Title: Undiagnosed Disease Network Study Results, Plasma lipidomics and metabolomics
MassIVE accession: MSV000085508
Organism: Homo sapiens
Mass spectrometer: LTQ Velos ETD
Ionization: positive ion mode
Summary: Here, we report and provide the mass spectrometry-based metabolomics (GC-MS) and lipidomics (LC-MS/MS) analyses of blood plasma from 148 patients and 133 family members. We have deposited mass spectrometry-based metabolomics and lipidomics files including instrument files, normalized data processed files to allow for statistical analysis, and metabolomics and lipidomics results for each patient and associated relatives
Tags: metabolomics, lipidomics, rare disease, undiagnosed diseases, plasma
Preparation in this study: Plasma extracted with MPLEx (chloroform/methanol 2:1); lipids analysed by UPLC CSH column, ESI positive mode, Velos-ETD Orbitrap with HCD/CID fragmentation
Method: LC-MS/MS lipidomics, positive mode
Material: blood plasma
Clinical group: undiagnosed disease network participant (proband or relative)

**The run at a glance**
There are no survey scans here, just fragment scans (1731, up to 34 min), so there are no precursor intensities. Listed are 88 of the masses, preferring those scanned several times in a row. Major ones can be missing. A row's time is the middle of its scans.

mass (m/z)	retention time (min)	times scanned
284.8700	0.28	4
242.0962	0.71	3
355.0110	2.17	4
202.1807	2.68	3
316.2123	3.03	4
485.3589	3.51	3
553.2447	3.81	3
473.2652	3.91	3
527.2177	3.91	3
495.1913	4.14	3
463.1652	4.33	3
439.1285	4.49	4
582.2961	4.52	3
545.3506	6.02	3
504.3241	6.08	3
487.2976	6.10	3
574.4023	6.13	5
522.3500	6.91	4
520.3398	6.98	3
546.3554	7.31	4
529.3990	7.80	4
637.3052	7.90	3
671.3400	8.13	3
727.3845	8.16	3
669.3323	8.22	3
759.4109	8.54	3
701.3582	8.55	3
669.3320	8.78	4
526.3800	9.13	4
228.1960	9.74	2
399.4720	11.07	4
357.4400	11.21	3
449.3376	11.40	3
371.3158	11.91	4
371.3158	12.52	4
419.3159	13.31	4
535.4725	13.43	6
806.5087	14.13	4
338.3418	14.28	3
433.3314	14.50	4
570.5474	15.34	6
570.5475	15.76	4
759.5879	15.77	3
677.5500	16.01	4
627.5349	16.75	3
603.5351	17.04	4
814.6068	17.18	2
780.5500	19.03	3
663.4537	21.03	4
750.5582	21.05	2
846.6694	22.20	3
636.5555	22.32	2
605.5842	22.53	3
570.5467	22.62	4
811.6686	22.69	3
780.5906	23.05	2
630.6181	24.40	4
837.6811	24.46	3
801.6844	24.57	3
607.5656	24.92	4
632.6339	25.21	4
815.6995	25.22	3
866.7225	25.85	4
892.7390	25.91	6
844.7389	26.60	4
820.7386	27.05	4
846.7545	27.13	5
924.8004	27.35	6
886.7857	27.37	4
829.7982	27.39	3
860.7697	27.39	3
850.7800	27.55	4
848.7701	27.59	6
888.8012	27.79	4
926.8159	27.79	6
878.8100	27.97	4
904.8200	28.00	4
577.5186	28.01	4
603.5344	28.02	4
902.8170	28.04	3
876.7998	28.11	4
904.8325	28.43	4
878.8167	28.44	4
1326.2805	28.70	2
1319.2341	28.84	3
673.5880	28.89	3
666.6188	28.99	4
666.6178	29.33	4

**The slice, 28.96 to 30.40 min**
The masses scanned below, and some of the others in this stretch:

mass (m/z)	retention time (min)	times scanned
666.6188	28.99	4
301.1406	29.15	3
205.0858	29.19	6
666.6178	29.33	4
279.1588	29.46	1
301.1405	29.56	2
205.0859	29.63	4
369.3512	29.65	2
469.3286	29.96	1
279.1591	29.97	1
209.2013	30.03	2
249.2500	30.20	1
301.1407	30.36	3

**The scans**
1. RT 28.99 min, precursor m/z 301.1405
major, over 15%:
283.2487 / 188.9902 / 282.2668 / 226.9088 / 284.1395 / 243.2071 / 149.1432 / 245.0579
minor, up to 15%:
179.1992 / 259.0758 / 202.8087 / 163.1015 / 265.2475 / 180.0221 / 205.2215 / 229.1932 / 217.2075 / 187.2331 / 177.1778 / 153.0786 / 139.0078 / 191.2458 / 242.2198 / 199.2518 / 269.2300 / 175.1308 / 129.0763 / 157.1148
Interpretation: Ion formula probably C16H22NaO4+. A better scan would help confirm this. Some main peaks are unassigned, so the spectrum may be mixed.

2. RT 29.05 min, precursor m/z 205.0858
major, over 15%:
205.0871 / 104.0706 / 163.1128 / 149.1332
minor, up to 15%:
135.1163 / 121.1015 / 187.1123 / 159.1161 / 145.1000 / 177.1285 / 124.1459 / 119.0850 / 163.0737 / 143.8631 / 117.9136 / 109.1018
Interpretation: Losses from the precursor: C3H2O3 to 119.0850. Composition C12H13O3+; not identified further. A better scan would help confirm this.

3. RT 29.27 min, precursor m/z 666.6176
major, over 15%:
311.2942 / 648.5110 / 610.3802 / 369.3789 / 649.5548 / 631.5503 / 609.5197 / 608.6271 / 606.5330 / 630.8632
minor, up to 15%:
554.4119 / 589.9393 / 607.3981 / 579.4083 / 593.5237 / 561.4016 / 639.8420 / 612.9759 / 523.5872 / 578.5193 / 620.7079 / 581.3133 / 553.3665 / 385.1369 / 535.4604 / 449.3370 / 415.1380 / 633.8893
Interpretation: Ion formula probably C45H80NO2+. A better scan would help confirm this. Some main peaks are unassigned, so the spectrum may be mixed.

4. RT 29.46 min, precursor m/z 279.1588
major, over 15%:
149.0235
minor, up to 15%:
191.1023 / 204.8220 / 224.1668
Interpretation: C16H23O4+; most likely C16H22O4 as [M+H]+. No structure assigned. Likely class: Benzene and substituted derivatives.
Ranked candidates for C16H22O4 [M+H]+:
Dibutyl phthalate, CCCCOC(=O)c1ccccc1C(=O)OCCCC 27%
Diisobutyl phthalate, CC(C)COC(=O)c1ccccc1C(=O)OCC(C)C 7%
Octyl hydrogen phthalate, CCCCCCCCOC(=O)c1ccccc1C(=O)O 6%
not listed 60%

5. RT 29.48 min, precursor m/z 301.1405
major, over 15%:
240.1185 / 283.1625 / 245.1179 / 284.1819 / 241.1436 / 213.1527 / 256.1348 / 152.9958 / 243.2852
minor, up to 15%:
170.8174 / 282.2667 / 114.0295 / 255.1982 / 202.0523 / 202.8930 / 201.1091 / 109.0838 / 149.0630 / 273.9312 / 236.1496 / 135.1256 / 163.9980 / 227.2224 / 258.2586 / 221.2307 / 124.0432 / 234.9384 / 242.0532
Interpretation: Ion formula probably C16H22NaO4+. A better scan would help confirm this. Some main peaks are unassigned, so the spectrum may be mixed.

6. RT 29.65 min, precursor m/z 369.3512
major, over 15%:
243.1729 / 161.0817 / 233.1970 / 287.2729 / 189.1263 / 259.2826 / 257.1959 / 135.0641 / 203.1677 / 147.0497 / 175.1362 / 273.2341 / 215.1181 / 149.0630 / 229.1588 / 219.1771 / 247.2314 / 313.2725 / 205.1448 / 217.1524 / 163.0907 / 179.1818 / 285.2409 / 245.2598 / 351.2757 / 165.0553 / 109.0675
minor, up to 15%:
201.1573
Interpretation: Ion formula probably C27H45+. A better scan would help confirm this. Some main peaks are unassigned, so the spectrum may be mixed.

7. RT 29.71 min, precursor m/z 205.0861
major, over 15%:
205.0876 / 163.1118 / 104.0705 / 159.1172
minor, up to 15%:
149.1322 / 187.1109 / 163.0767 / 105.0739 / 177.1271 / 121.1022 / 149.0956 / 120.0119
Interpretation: Losses from the precursor: C2H2O to 163.0767. Ion formula probably C12H13O3+. A better scan would help confirm this.

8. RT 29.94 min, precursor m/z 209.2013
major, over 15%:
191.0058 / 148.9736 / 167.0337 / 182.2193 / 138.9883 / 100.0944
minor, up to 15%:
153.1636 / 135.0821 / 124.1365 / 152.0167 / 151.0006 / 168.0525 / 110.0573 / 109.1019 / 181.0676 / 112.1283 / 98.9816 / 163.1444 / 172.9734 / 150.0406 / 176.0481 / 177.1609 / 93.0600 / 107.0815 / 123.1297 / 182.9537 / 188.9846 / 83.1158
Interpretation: Composition C13H25N2+; not identified further. A better scan would help confirm this. Some main peaks are unassigned, so the spectrum may be mixed.

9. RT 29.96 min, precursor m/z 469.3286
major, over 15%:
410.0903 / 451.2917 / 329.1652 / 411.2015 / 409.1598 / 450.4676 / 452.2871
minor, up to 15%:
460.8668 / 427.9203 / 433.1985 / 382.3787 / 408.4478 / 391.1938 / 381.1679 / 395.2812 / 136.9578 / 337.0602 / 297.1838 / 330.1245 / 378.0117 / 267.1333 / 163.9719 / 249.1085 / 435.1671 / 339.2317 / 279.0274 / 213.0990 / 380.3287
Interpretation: Ion formula probably C28H46NaO4+. This ion alone may not settle the call. Some main peaks are unassigned, so the spectrum may be mixed.

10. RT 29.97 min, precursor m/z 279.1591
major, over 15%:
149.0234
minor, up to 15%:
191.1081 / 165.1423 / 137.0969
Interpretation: C16H23O4+; most likely C16H22O4 as [M+H]+. No structure assigned. Likely class: Benzene and substituted derivatives.
Ranked candidates for C16H22O4 [M+H]+:
Dibutyl phthalate, CCCCOC(=O)c1ccccc1C(=O)OCCCC 32%
Diisobutyl phthalate, CC(C)COC(=O)c1ccccc1C(=O)OCC(C)C 7%
Octyl hydrogen phthalate, CCCCCCCCOC(=O)c1ccccc1C(=O)O 5%
Butyl isobutyl phthalate, CCCCOC(=O)c1ccccc1C(=O)OCC(C)C 3%
not listed 53%

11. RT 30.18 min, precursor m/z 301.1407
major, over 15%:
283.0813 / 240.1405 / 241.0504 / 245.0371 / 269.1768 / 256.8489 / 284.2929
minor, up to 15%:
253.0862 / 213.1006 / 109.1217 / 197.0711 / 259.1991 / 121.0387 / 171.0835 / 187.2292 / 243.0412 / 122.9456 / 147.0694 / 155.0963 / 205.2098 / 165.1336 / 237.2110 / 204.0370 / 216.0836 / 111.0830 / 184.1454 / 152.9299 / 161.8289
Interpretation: Ion formula probably C16H22NaO4+. A better scan would help confirm this. Some main peaks are unassigned, so the spectrum may be mixed.

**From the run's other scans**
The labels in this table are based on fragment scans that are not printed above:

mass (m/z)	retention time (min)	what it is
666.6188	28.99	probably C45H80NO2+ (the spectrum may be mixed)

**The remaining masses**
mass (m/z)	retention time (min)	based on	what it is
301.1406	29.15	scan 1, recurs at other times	tentatively C16H22NaO4+ (the spectrum may be mixed) (perhaps background, or a peak's tail)
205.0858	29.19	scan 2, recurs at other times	probably C12H13O3+ (perhaps background, or a peak's tail)
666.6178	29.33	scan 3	tentatively C45H80NO2+ (the spectrum may be mixed)
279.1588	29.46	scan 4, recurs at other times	probably C16H22O4 [M+H]+ (perhaps background, or a peak's tail)
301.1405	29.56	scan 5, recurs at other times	tentatively C16H22NaO4+ (the spectrum may be mixed) (perhaps background, or a peak's tail)
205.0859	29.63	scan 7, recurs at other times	tentatively C12H13O3+ (perhaps background, or a peak's tail)
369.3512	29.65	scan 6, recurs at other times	tentatively C27H45+ (the spectrum may be mixed) (perhaps background, or a peak's tail)
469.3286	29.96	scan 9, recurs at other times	tentatively C28H46NaO4+ (the spectrum may be mixed) (perhaps background, or a peak's tail)
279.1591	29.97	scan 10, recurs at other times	probably C16H22O4 [M+H]+ (perhaps background, or a peak's tail)
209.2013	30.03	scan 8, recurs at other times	probably C13H25N2+ (the spectrum may be mixed) (perhaps background, or a peak's tail)
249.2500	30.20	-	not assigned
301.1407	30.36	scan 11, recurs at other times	tentatively C16H22NaO4+ (the spectrum may be mixed) (perhaps background, or a peak's tail)